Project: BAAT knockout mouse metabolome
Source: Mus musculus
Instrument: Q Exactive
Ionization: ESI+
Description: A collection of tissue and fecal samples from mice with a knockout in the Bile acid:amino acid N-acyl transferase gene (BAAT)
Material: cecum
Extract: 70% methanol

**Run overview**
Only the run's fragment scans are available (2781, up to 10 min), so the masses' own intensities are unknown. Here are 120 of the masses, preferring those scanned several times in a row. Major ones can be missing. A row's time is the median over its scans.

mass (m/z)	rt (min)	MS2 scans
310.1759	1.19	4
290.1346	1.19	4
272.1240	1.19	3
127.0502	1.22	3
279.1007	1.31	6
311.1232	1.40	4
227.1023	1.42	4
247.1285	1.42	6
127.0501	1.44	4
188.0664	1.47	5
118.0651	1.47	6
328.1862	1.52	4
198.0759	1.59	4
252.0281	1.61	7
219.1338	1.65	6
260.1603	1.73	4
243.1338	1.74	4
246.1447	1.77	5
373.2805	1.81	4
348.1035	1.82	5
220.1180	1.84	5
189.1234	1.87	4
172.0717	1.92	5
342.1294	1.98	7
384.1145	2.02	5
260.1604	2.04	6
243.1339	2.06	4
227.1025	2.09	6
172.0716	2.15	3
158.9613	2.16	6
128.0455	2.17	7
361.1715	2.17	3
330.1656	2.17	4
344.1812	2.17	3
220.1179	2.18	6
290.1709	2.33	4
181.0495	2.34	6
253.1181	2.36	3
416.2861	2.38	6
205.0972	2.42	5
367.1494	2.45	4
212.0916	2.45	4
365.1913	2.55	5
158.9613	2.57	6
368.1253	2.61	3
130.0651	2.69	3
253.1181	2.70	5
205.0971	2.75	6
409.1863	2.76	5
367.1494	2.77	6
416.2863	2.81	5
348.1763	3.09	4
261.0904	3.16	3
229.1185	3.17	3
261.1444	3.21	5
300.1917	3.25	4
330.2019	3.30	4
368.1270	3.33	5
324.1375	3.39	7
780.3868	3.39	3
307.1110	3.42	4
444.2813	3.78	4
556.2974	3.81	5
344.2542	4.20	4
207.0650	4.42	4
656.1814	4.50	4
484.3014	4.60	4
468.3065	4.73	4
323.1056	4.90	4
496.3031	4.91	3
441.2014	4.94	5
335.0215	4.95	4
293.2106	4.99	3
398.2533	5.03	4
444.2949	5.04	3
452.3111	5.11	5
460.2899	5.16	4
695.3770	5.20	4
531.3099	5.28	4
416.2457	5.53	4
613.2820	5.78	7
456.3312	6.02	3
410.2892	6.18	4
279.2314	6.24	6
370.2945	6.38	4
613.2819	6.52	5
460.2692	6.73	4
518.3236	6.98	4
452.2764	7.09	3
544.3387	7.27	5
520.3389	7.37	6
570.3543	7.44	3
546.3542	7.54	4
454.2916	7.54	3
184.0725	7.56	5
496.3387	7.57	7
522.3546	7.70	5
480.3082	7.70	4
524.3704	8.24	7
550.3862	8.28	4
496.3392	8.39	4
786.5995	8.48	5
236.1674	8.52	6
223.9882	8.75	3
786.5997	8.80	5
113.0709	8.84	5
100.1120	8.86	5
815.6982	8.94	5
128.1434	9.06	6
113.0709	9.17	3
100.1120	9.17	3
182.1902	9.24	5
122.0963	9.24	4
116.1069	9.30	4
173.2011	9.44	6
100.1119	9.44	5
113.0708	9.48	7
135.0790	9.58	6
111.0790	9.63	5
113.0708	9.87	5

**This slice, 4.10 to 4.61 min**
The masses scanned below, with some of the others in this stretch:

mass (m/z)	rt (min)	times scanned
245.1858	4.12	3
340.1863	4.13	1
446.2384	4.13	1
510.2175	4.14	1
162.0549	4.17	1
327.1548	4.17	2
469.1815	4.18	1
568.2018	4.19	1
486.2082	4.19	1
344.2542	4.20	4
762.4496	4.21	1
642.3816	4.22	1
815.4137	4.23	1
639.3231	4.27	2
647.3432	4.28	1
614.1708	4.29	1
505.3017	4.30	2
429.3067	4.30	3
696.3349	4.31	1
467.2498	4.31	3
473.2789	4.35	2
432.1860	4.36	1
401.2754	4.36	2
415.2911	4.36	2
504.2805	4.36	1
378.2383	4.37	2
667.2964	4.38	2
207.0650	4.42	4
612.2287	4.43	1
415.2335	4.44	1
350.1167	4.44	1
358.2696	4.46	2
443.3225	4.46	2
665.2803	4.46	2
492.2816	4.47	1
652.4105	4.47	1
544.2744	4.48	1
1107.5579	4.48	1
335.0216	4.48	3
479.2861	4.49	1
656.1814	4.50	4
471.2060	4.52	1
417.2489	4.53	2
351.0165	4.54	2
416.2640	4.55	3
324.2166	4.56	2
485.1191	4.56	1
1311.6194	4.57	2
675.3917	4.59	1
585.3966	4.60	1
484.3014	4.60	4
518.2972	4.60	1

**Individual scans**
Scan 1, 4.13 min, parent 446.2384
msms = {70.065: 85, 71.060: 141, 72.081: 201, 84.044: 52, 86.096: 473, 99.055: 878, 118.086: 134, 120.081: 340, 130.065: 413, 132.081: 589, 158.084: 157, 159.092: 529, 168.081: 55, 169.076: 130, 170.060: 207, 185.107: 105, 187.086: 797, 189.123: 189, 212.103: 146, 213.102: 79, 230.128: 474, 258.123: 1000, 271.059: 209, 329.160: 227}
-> Peaks explained: 258.123 C14H16N3O2+, 230.128 C13H16N3O+, 187.086 C11H11N2O+, 159.092 C10H11N2+, 132.081 C9H10N+, 99.055 C4H7N2O+. Likely formula C22H31N5O5 ([M+H]+, ion C22H32N5O5+). Likely class: Polypeptides.
Chance of each structure for C22H31N5O5 [M+H]+: CC(N)C(=O)NC(Cc1c[nH]c2ccccc12)C(=O)NC(C)C(=O)NC(C(=O)O)C(C)C (in silico) (0.21); other (0.79)

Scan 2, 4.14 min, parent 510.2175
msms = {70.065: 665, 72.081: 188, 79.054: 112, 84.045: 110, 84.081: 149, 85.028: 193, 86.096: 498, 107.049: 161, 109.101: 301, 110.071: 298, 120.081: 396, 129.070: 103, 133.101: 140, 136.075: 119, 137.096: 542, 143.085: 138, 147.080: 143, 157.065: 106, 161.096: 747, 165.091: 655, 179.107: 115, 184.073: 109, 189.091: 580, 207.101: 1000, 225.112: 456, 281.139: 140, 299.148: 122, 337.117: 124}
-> Fragment formulas: 207.101 C12H15O3+, 165.091 C10H13O2+, 161.096 C11H13O+. Composition C21H36NO13+; not identified further.

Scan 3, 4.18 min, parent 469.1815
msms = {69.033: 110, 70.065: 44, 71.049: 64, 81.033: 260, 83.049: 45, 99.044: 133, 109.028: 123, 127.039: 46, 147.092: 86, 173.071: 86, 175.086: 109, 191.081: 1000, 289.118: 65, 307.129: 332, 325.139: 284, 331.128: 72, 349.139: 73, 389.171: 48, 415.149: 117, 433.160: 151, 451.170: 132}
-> Assigned ions: 325.139 C15H21N2O6+, 307.129 C15H19N2O5+, 191.081 C10H11N2O2+. Likely formula C21H28N2O10 ([M+H]+, ion C21H29N2O10+).

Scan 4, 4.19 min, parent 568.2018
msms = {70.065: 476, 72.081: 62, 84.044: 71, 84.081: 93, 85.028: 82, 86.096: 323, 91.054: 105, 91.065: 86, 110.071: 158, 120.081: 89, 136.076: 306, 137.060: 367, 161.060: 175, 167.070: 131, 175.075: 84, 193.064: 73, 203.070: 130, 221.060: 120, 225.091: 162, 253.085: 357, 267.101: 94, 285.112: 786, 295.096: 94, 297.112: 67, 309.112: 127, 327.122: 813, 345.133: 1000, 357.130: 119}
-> Fragment formulas: 345.133 C19H21O6+, 327.122 C19H19O5+, 285.112 C17H17O4+, 253.085 C16H13O3+, 161.060 C10H9O2+, 137.060 C8H9O2+. Composition C26H34NO13+; not identified further.

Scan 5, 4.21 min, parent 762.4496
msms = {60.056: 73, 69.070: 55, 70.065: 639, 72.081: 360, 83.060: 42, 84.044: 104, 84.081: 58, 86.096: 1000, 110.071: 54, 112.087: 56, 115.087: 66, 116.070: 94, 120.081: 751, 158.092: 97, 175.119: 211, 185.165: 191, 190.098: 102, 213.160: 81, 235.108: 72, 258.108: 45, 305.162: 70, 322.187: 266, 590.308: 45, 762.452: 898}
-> Assigned ions: 120.081 C8H10N+, 86.096 C5H12N+. Likely formula C36H59N9O9 ([M+H]+, ion C36H60N9O9+).

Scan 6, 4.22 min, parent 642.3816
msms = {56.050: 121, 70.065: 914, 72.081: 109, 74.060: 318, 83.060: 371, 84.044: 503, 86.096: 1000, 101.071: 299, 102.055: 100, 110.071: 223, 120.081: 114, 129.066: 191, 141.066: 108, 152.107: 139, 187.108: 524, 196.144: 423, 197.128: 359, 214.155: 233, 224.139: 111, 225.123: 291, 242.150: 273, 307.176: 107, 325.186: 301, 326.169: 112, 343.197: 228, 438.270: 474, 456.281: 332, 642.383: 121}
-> Fragments: 86.096 C5H12N+, 70.065 C4H8N+. Likely formula C29H51N7O9 ([M+H]+, ion C29H52N7O9+). Likely class: Carboxylic acids and derivatives.

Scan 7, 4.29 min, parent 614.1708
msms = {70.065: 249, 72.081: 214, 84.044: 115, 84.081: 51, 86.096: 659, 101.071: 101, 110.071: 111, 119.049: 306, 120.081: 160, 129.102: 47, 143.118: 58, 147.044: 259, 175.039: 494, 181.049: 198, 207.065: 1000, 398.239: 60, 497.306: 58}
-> Fragment formulas: 207.065 C11H11O4+, 175.039 C10H7O3+. Composition C26H32NO16+; not identified further.

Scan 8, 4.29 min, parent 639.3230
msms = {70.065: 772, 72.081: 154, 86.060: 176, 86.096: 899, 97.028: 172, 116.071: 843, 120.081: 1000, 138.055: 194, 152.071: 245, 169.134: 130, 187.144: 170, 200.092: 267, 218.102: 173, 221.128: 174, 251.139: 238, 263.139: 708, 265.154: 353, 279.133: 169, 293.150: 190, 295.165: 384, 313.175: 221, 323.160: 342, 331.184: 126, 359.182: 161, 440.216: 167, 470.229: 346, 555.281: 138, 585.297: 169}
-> Peaks explained: 295.165 C15H23N2O4+, 263.139 C14H19N2O3+, 120.081 C8H10N+, 116.071 C5H10NO2+, 86.096 C5H12N+, 70.065 C4H8N+. Likely formula C30H46N4O11 ([M+H]+, ion C30H47N4O11+).
Chance of each structure for C30H46N4O11 [M+H]+: CCC(C)C(NC(=O)C(NCC(=O)C(O)C(O)C(O)CO)C(C)O)C(=O)NC(Cc1ccccc1)C(=O)N1CCCC1C(=O)O (in silico) (0.22); other (0.78)

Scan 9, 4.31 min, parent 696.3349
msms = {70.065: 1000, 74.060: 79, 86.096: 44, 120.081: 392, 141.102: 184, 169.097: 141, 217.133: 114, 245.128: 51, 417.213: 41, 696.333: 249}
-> Assigned product ions: 141.102 C7H13N2O+, 120.081 C8H10N+, 70.065 C4H8N+. Likely formula C34H45N7O9 ([M+H]+, ion C34H46N7O9+).
Chance of each structure for C34H45N7O9 [M+H]+: CC(N)C(=O)N1CCCC1C(=O)NC(Cc1ccccc1)C(=O)NC(C(=O)NC(CC(N)=O)C(=O)NC(Cc1ccccc1)C(=O)O)C(C)O (in silico) (0.11); other (0.89)

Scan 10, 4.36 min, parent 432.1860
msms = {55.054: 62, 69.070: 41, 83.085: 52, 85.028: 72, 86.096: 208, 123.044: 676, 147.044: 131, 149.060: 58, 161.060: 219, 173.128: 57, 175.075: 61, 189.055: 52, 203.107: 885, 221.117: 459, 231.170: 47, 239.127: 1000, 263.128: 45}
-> Fragments: 239.127 C13H19O4+, 203.107 C13H15O2+. Composition C19H30NO10+; not identified further.

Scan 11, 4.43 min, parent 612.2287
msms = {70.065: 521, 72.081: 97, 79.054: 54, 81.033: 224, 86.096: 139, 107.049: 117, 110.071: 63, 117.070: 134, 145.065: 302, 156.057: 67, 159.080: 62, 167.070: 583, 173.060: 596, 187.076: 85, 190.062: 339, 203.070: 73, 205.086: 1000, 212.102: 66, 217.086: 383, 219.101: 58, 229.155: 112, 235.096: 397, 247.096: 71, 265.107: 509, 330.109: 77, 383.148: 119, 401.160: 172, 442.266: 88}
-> Assigned product ions: 205.086 C12H13O3+, 173.060 C11H9O2+. Composition C28H38NO14+; not identified further.

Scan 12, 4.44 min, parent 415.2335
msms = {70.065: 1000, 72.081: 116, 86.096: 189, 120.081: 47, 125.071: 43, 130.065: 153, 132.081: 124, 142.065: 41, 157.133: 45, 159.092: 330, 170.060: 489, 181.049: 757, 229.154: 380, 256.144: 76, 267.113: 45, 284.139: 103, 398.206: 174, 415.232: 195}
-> Mass differences fit NH3 to 398.206. Likely formula C22H30N4O4 ([M+H]+, ion C22H31N4O4+). This scan alone may not settle the call.
Chance of each structure for C22H30N4O4 [M+H]+: CCC(C)C(NC(=O)C1CCCN1C(=O)C(N)Cc1c[nH]c2ccccc12)C(=O)O (0.44); CC(C)CC(NC(=O)C1CCCN1C(=O)C(N)Cc1c[nH]c2ccccc12)C(=O)O (0.05); other (0.51)

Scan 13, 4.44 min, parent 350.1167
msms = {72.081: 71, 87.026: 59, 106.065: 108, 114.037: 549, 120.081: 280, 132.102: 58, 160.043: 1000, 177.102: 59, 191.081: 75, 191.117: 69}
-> Peaks explained: 191.081 C10H11N2O2+, 160.043 C6H10NO2S+, 120.081 C8H10N+, 114.037 C5H8NS+, 106.065 C7H8N+, 72.081 C4H10N+. Likely formula C16H19N3O4S ([M+H]+, ion C16H20N3O4S+).

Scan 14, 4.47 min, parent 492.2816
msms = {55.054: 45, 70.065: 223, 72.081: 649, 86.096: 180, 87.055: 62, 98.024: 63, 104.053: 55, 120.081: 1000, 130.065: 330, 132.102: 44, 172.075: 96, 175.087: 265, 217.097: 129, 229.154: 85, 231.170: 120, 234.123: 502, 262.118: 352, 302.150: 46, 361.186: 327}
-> Peaks explained: 120.081 C8H10N+, 72.081 C4H10N+. Likely formula C24H37N5O6 ([M+H]+, ion C24H38N5O6+).
Chance of each structure for C24H37N5O6 [M+H]+: CC(C)CC(NC(=O)C(NC(=O)C(Cc1ccccc1)NC(=O)C(N)CC(N)=O)C(C)C)C(=O)O (in silico) (0.13); CCC(C)C(NC(=O)C(NC(=O)C(Cc1ccccc1)NC(=O)C(N)CC(N)=O)C(C)C)C(=O)O (in silico) (0.05); other (0.82)

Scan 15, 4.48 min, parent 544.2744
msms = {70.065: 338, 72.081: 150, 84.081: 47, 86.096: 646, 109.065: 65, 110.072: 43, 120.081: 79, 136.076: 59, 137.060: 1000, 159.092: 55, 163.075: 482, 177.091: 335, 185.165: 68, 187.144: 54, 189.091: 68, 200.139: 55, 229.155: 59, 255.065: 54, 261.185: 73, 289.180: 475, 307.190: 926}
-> Fragment formulas: 307.190 C18H27O4+, 289.180 C18H25O3+, 261.185 C17H25O2+, 177.091 C11H13O2+, 163.075 C10H11O2+, 137.060 C8H9O2+. Tentative composition C26H42NO11+.

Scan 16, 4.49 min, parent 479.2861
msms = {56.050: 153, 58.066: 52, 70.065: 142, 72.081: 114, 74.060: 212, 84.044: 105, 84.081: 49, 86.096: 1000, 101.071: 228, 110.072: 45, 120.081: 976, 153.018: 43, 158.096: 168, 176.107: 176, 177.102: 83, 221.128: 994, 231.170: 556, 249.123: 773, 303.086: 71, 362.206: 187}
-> Peaks explained: 221.128 C12H17N2O2+, 86.096 C5H12N+. Likely formula C24H38N4O6 ([M+H]+, ion C24H39N4O6+). Likely class: Polypeptides.
Chance of each structure for C24H38N4O6 [M+H]+: CC(C)CC(NC(=O)C(Cc1ccccc1)NC(=O)C(N)C(C)O)C(=O)NC(C(=O)O)C(C)C (in silico) (0.19); other (0.81)

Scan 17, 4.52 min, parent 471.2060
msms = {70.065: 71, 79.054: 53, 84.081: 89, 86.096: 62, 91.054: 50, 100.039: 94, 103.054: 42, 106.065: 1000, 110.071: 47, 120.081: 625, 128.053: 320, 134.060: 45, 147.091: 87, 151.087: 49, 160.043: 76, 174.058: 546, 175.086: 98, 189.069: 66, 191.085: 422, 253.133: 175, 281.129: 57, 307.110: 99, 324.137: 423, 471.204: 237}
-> Peaks explained: 120.081 C8H10N+, 106.065 C7H8N+. Likely formula C24H30N4O4S ([M+H]+, ion C24H31N4O4S+).
Chance of each structure for C24H30N4O4S [M+H]+: CC1(C)SC(CNC(=O)C(NC(=O)C(N)Cc2ccccc2)c2ccccc2)NC1C(=O)O (in silico) (0.21); other (0.79)

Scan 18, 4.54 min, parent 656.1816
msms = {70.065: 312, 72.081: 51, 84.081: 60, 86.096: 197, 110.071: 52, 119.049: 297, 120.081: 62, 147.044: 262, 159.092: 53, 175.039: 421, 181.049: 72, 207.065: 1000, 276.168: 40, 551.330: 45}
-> Assigned ions: 207.065 C11H11O4+, 175.039 C10H7O3+, 147.044 C9H7O2+, 119.049 C8H7O+. Composition C28H34NO17+; not identified further. Likely class: Organooxygen compounds.

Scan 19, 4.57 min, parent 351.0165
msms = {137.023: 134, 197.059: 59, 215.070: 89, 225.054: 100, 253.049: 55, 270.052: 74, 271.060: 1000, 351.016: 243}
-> Likely formula C15H10O8S ([M+H]+, ion C15H11O8S+).

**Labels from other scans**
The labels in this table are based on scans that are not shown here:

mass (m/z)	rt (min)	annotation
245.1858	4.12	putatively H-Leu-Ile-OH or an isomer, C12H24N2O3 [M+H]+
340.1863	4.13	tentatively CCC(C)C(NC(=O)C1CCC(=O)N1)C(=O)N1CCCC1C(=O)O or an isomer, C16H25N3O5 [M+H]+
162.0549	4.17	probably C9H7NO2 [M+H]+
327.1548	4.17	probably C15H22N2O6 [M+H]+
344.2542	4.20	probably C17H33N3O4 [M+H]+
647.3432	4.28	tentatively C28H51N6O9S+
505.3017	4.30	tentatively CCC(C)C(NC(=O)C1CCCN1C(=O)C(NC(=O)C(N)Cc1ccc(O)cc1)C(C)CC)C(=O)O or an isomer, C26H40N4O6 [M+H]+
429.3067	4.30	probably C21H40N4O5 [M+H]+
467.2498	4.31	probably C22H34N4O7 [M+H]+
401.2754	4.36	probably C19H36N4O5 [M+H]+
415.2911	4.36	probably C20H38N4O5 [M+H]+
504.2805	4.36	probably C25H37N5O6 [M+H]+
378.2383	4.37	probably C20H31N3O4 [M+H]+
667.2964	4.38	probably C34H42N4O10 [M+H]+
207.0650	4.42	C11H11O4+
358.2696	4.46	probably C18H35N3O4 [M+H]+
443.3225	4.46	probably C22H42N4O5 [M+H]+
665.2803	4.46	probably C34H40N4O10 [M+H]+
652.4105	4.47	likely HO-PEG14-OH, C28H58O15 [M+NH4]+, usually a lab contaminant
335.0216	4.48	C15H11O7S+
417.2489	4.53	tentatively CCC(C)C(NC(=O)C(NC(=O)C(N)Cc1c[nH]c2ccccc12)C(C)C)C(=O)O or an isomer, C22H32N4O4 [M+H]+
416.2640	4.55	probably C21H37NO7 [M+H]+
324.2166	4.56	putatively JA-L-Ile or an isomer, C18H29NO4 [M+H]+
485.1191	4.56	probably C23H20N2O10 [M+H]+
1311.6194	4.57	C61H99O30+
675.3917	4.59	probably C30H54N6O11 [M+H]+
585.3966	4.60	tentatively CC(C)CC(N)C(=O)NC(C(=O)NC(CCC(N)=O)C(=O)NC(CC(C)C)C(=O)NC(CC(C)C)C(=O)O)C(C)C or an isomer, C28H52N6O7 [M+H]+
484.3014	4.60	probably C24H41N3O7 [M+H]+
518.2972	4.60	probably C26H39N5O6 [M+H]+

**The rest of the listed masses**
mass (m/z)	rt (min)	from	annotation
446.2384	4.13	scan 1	probably C22H31N5O5 [M+H]+
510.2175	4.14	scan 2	C21H36NO13+
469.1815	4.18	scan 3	probably C21H28N2O10 [M+H]+
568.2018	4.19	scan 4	C26H34NO13+
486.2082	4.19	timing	probably [M+NH4]+ of the molecule that gives 469.1815 (C21H28N2O10)
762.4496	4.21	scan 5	probably C36H59N9O9 [M+H]+
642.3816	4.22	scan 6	probably C29H51N7O9 [M+H]+
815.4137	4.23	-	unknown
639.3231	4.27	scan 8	probably C30H46N4O11 [M+H]+
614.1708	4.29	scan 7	C26H32NO16+
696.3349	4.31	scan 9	probably C34H45N7O9 [M+H]+
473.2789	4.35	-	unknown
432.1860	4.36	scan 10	C19H30NO10+
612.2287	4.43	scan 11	C28H38NO14+
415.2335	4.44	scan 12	probably C22H30N4O4 [M+H]+
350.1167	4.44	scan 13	probably C16H19N3O4S [M+H]+
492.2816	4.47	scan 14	probably C24H37N5O6 [M+H]+
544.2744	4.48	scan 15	tentatively C26H42NO11+
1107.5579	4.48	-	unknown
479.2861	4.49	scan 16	probably C24H38N4O6 [M+H]+
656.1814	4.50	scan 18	C28H34NO17+
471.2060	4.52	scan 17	probably C24H30N4O4S [M+H]+
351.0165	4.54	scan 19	probably C15H10O8S [M+H]+

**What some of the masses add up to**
- At 4.18 min, 2 masses probably come from one molecule, C21H28N2O10: 469.1815 [M+H]+ and 486.2082 [M+NH4]+.